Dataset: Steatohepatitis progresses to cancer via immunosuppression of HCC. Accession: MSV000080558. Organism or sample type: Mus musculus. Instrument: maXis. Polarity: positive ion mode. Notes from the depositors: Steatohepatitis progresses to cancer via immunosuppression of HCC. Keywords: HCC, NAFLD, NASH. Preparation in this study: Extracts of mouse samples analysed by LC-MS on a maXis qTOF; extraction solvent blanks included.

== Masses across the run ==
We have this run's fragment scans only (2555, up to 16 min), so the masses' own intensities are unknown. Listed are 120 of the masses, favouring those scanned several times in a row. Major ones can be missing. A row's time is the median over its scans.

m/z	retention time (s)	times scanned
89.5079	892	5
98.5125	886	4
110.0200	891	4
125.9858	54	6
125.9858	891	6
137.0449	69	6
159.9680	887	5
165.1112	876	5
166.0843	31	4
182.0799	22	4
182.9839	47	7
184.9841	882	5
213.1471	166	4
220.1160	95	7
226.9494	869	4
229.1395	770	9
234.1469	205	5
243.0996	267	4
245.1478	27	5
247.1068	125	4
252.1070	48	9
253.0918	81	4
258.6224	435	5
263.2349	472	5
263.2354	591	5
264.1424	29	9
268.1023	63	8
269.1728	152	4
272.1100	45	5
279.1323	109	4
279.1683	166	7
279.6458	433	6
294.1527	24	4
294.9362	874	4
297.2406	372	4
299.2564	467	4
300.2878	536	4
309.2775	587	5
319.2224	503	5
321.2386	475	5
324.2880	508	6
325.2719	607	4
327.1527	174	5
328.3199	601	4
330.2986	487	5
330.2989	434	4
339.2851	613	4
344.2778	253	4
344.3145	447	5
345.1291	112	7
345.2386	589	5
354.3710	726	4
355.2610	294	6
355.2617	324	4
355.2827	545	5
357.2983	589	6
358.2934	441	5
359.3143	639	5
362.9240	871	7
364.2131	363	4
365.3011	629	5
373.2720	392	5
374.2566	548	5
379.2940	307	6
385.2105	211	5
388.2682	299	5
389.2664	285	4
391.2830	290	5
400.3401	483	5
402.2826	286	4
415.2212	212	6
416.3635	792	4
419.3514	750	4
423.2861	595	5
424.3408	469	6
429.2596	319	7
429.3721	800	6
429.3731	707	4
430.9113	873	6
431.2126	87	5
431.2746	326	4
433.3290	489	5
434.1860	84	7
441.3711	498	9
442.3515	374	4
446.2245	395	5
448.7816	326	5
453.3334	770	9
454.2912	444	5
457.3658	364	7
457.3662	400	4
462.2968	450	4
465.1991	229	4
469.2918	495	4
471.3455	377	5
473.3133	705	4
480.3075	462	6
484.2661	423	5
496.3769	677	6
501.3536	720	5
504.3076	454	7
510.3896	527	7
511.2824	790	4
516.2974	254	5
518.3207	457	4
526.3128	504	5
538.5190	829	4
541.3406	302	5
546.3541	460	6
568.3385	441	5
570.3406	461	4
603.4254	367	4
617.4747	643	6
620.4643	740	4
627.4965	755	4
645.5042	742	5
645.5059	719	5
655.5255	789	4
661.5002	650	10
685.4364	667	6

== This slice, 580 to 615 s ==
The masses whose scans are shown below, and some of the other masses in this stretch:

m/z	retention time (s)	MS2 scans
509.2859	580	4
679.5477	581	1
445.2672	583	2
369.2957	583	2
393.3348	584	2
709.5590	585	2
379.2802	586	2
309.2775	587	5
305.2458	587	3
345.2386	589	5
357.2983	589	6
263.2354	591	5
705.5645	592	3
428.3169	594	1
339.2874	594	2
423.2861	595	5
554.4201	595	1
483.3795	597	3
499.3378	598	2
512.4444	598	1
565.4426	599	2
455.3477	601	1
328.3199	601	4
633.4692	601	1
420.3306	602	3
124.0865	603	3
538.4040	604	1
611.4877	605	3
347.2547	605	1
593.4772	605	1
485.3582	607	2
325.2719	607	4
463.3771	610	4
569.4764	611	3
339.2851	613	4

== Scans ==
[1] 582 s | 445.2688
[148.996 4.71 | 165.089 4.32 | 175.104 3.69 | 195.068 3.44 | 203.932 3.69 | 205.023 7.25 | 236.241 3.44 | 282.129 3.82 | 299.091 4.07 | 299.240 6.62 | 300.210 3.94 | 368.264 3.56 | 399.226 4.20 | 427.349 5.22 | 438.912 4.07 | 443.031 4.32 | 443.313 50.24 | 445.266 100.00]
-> Tentative composition C21H43NaO6P+. Another ion of the same compound would help confirm this.

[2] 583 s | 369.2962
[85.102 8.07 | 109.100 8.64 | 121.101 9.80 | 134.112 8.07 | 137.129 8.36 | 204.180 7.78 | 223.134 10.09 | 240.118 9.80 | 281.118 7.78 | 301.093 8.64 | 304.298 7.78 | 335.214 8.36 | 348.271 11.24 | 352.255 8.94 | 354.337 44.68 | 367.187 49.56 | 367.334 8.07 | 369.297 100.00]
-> Tentative composition C22H41O4+. A better scan would help confirm this.

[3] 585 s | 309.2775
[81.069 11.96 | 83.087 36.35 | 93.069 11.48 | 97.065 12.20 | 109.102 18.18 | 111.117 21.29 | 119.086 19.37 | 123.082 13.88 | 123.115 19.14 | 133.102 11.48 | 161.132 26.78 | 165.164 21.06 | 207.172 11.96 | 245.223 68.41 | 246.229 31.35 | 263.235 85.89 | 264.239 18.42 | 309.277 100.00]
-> A weak lead: FA 18:2 ethyl ester, C20H36O2, [M+H]+. Confidence 0.57.
Peak assignments: 81.069 C6H9+ | 83.087 C6H11+ | 93.069 C7H9+ | 97.065 C6H9O+ | 111.117 C8H15+ | 119.086 C9H11+ | 123.115 C9H15+ | 161.132 C12H17+ | 165.164 C12H21+ | 207.172 C14H23O+ | 245.223 C18H29+ | 263.235 C18H31O+ (C2H6O lost) | 309.277 C20H37O2+ precursor

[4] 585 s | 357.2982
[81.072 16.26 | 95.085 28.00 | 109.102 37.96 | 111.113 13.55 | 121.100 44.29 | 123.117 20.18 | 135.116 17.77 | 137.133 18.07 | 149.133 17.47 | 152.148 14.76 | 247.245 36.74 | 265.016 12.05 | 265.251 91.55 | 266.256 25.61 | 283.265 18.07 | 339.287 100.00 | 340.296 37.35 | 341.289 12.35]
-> Neutral losses: H2O to 339.287. Formula candidates: C21H41O4+ 0.92. Top candidate: [M+H]+ of C21H40O4. Under C21H41O4+: fragment formulas: 339.287 C21H39O3+, 265.251 C18H33O+, 135.116 C10H15+, 123.117 C9H15+, 121.100 C9H13+, 95.085 C7H11+. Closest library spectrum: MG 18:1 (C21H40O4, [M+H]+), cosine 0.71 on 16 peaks; too weak to name it.

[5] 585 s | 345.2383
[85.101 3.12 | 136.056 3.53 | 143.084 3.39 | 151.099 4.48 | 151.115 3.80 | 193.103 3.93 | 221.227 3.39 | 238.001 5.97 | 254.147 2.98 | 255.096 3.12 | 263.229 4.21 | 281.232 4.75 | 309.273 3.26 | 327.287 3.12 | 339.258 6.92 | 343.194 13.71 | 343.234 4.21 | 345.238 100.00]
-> The ion is C20H34NaO3+. Another ion of the same compound would help confirm this.

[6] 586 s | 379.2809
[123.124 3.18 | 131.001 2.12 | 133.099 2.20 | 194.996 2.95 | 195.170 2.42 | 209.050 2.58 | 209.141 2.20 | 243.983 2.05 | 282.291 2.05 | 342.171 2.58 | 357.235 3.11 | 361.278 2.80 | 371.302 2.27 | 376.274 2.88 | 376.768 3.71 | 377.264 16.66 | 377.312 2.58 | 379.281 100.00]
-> Not annotated.

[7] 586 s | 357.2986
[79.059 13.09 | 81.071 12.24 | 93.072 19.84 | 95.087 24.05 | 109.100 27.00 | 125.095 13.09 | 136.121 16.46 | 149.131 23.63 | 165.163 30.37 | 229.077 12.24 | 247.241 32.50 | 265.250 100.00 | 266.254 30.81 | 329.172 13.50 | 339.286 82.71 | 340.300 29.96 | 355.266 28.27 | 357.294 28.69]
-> The ion is C21H41O4+.

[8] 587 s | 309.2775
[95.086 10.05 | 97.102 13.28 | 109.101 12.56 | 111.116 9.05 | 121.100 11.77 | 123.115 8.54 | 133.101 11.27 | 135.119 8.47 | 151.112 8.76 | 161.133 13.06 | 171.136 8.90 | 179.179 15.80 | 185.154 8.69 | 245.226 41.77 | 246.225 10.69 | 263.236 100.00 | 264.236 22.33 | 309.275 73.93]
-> Ion C20H37O2+, likely [M+H]+ of C20H36O2; structure open. Confidence 0.80. Likely class: Fatty Acyls. A better scan would help confirm this.
Peak assignments: 95.086 C7H11+ | 97.102 C7H13+ | 109.101 C8H13+ | 111.116 C8H15+ | 121.100 C9H13+ | 133.101 C10H13+ | 151.112 C10H15O+ | 171.136 C10H19O2+ | 179.179 C13H23+ | 185.154 C11H21O2+ | 245.226 C18H29+ | 263.236 C18H31O+ (C2H6O lost) | 309.275 C20H37O2+ precursor

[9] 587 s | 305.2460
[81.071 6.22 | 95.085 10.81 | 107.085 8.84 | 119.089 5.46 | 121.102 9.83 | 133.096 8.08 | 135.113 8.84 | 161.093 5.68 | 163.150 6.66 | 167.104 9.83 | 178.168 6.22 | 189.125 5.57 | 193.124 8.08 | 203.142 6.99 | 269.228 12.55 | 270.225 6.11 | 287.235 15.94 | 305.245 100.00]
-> The ion is C20H33O2+.

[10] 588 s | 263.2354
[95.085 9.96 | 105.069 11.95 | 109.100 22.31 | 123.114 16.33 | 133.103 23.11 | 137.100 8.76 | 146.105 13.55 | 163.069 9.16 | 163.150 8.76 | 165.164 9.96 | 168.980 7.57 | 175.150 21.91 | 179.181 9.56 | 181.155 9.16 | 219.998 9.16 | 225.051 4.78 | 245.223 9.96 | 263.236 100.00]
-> Tentative composition C18H31O+. Possibly formed in the source.

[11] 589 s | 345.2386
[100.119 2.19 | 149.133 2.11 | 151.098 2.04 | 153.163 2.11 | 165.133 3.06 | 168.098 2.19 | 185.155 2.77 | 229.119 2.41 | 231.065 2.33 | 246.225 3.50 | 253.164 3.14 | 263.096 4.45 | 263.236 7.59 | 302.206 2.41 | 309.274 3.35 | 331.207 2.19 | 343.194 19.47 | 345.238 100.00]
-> The ion is C20H34NaO3+. Another ion of the same compound would help confirm this.

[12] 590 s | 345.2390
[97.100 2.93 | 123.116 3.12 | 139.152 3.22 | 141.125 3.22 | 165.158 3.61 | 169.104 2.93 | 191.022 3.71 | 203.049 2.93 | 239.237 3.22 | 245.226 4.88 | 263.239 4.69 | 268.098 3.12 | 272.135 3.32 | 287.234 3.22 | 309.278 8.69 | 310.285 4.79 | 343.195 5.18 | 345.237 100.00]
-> Tentative composition C20H34NaO3+. Another ion of the same compound would help confirm this.

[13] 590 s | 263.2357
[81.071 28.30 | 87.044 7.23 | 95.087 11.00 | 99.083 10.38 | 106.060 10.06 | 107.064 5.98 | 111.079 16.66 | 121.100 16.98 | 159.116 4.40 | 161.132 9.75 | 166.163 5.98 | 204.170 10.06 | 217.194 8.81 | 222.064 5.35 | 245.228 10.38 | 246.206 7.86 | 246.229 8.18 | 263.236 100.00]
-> Tentative composition C18H31O+. Possibly formed in the source.

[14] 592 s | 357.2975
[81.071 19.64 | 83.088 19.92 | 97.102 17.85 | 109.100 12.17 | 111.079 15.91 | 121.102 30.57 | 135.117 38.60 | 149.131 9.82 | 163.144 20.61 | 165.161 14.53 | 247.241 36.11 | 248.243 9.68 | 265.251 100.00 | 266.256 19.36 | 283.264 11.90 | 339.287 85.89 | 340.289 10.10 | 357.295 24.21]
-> [M+H]+ of C21H40O4. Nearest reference: MG 18:1; the fit is partial. Belongs to monoacylglycerol.
Peak assignments: 81.071 C6H9+ | 97.102 C7H13+ | 109.100 C8H13+ | 111.079 C7H11O+ | 135.117 C10H15+ | 149.131 C11H17+ | 247.241 C18H31+ | 265.251 C18H33O+ (C3H8O3 lost) | 283.264 C18H35O2+ (C3H6O2 lost) | 339.287 C21H39O3+ (H2O lost) | 357.295 C21H41O4+ precursor

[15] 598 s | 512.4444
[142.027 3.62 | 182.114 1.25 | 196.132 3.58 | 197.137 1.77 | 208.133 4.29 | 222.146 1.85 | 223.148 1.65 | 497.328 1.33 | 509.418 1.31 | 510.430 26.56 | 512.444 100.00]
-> Formula candidates: C34H58NO2+ 0.76. Top candidate: [M+H]+ of C34H57NO2. Under C34H58NO2+: fragment formulas: 223.148 C17H19+, 222.146 C13H20NO2+, 208.133 C12H18NO2+, 196.132 C11H18NO2+.

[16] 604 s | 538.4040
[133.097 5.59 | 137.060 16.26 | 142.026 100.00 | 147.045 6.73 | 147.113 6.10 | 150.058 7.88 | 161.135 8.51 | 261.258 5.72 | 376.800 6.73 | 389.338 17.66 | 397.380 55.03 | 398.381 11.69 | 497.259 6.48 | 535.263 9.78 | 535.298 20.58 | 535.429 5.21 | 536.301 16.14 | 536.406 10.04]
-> Tentatively CCC(CCC(C)C1CCC2C3CC=C4CC(OP(=O)(O)OCCN)CCC4(C)C3CCC12C)C(C)C or a related isomer (C31H56NO4P, [M+H]+). A better scan would help confirm this. Confidence 0.53.
Structure candidates, most likely first: 0.12 CCC(CCC(C)C1CCC2C3CC=C4CC(OP(=O)(O)OCCN)CCC4(C)C3CCC12C)C(C)C as [M+H]+ | 0.04 C=COP(=O)(OCC)OC1CCC2(C)C(=CCC3C2CCC2(C)C(C(C)CCCC(C)C)CCC32)C1 as [M+NH4]+ | 0.84 not listed
Peak assignments: 142.026 C2H9NO4P+ | 261.258 C19H33+ | 397.380 C29H49+

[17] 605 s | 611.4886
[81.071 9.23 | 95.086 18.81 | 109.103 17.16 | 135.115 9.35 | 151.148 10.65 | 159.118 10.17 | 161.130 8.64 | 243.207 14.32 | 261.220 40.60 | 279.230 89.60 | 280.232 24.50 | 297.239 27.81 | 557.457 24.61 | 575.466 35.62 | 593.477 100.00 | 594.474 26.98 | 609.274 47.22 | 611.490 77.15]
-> Tentative composition C36H67O7+. Confidence 0.56.
Peak assignments: 95.086 C7H11+ | 135.115 C10H15+ | 151.148 C11H19+ | 261.220 C18H29O+ | 279.230 C18H31O2+ | 297.239 C18H33O3+ | 557.457 C36H61O4+ (3 H2O lost) | 575.466 C36H63O5+ (2 H2O lost) | 593.477 C36H65O6+ (H2O lost) | 611.490 C36H67O7+ precursor

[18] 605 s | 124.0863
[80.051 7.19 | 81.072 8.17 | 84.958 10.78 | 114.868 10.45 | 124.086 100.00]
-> Tentative composition C6H10N3+.

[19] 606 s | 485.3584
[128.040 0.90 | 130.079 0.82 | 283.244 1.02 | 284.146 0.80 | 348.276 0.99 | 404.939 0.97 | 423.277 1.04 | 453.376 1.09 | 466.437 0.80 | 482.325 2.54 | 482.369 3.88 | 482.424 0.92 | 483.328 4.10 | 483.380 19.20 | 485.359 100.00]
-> Tentative composition C29H50NaO4+. Another ion of the same compound would help confirm this.

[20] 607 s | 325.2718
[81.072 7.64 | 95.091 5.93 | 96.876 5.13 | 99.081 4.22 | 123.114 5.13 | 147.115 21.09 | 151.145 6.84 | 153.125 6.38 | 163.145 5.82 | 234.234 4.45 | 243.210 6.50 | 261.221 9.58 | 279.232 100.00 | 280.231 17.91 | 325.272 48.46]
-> Tentative composition C20H37O3+. A better scan would help confirm this. Confidence 0.90.
Peak assignments: 99.081 C6H11O+ | 147.115 C11H15+ | 243.210 C18H27+ | 261.221 C18H29O+ | 279.232 C18H31O2+ (C2H6O lost) | 325.272 C20H37O3+ precursor

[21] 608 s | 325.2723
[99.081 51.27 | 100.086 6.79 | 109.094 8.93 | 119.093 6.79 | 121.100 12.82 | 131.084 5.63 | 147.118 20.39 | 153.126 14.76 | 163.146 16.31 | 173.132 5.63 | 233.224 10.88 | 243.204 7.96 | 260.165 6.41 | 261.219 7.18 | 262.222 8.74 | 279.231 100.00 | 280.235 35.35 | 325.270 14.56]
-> The ion is C20H37O3+. A better scan would help confirm this. Confidence 0.93.
Peak assignments: 121.100 C9H13+ | 131.084 C10H11+ | 153.126 C10H17O+ | 163.146 C12H19+ | 173.132 C13H17+ | 233.224 C17H29+ (C3H8O3 lost) | 261.219 C18H29O+ | 279.231 C18H31O2+ (C2H6O lost) | 325.270 C20H37O3+ precursor

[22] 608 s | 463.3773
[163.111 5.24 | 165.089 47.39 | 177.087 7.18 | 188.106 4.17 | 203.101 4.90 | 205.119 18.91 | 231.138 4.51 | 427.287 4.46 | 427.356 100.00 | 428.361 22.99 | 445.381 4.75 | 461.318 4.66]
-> Tentatively Cc1c(C)c2c(c(C)c1O)CCC(C)(CCCC(C)CCCC(C)(O)CCCC(C)(C)O)O2 or a related isomer (C29H50O4, [M+H]+). Confidence 0.51. Likely class: Prenol lipids.
Structure candidates for C29H50O4 [M+H]+, most likely first: 0.37 Cc1c(C)c2c(c(C)c1O)CCC(C)(CCCC(C)CCCC(C)(O)CCCC(C)(C)O)O2 | 0.10 CC1=C(C)C(=O)C(CCC(C)(O)CCCC(C)CCCC(C)CCCC(C)(C)O)=C(C)C1=O | 0.09 Cc1c(C)c2c(c(C)c1O)CCC(C)(CCCC(C)CC(O)CC(C)CCCC(C)(C)O)O2 | 0.04 Cc1c(C)c2c(c(C)c1O)CC(O)C(C)(CCCC(C)CCCC(C)CCCC(C)CO)O2 (in silico) | 0.40 not listed
Peak assignments: 163.111 C11H15O+ | 165.089 C10H13O2+ | 205.119 C13H17O2+ | 231.138 C15H19O2+ | 427.356 C29H47O2+ (2 H2O lost)

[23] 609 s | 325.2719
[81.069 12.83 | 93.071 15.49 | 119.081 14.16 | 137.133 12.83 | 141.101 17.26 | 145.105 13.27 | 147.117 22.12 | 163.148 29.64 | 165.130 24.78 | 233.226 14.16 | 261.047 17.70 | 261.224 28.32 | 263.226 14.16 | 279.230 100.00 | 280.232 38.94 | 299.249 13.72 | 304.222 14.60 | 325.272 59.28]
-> Tentative composition C20H37O3+. Some main peaks are unassigned, so the spectrum may be mixed.

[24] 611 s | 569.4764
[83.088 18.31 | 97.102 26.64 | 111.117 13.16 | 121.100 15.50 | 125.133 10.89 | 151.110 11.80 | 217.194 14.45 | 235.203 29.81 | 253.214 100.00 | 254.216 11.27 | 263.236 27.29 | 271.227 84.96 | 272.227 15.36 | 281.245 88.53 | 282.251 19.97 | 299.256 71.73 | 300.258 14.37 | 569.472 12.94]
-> Tentative composition C34H65O6+. Confidence 0.69.
Peak assignments: 97.102 C7H13+ | 111.117 C8H15+ | 121.100 C9H13+ | 125.133 C9H17+ | 151.110 C10H15O+ | 217.194 C16H25+ | 235.203 C16H27O+ | 253.214 C16H29O2+ | 263.236 C18H31O+ | 271.227 C16H31O3+ | 281.245 C18H33O2+ | 299.256 C18H35O3+ | 569.472 C34H65O6+ precursor

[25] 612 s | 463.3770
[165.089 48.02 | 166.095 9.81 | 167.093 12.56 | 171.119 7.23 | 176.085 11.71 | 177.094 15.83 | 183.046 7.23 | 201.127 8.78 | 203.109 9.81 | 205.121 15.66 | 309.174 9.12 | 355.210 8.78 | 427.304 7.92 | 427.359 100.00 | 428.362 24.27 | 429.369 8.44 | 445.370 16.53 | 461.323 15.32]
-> Tentative composition C29H51O4+.

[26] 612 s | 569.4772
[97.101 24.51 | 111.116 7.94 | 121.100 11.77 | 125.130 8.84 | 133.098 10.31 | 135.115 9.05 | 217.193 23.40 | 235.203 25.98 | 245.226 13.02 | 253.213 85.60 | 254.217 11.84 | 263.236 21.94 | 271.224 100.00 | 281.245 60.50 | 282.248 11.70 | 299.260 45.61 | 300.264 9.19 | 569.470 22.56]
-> Tentative composition C34H65O6+. Confidence 0.69.
Peak assignments: 97.101 C7H13+ | 111.116 C8H15+ | 121.100 C9H13+ | 135.115 C10H15+ | 217.193 C16H25+ | 235.203 C16H27O+ | 245.226 C18H29+ | 253.213 C16H29O2+ | 263.236 C18H31O+ | 271.224 C16H31O3+ | 281.245 C18H33O2+ | 569.470 C34H65O6+ precursor

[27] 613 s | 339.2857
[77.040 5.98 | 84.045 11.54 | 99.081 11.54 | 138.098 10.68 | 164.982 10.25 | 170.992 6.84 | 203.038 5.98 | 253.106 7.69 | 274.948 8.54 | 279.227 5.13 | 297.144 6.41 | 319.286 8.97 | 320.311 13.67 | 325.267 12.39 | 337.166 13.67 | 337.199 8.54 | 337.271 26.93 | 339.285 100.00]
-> Tentative composition C21H39O3+. A better scan would help confirm this.

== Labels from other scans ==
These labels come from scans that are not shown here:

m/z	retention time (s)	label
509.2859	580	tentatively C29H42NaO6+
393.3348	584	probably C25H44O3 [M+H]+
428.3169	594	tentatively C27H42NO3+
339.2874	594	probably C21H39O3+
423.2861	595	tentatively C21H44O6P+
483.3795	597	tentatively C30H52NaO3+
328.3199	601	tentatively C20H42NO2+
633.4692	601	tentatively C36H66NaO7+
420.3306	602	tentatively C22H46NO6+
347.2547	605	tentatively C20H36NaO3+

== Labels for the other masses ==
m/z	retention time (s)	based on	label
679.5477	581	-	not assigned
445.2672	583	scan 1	tentatively C21H43NaO6P+
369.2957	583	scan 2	tentatively C22H41O4+
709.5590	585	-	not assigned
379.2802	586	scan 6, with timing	probably [M+Na]+ of the molecule that gives 357.2983 (tentatively MG 18:1 or an isomer)
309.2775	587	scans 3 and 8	tentatively FA 18:2 ethyl ester, C20H36O2 [M+H]+
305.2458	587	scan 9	probably C20H33O2+
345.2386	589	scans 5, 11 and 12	probably C20H34NaO3+
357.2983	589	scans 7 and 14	tentatively MG 18:1 or an isomer, C21H40O4 [M+H]+
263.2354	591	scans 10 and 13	tentatively C18H31O+
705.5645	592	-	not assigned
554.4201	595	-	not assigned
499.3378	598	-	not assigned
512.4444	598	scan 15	not assigned
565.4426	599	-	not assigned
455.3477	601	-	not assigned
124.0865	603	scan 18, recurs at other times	tentatively C6H10N3+ (perhaps background, or a peak's tail)
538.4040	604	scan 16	tentatively CCC(CCC(C)C1CCC2C3CC=C4CC(OP(=O)(O)OCCN)CCC4(C)C3CCC12C)C(C)C or an isomer, C31H56NO4P [M+H]+
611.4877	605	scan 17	tentatively C36H67O7+
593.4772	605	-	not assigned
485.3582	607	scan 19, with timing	probably [M+Na]+ of the molecule that gives 463.3771 (C29H50O4)
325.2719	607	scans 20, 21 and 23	tentatively C20H37O3+
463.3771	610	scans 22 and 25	tentatively Cc1c(C)c2c(c(C)c1O)CCC(C)(CCCC(C)CCCC(C)(O)CCCC(C)(C)O)O2 or an isomer, C29H50O4 [M+H]+
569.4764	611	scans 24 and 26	tentatively C34H65O6+
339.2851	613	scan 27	tentatively C21H39O3+

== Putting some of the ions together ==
- At 589 s, 2 masses probably come from one molecule, tentatively MG 18:1 or an isomer (C21H40O4): 357.2983 [M+H]+ and 379.2802 [M+Na]+.
- At 610 s, 2 masses probably come from one molecule, tentatively Cc1c(C)c2c(c(C)c1O)CCC(C)(CCCC(C)CCCC(C)(O)CCCC(C)(C)O)O2 or an isomer (C29H50O4): 463.3771 [M+H]+ and 485.3582 [M+Na]+.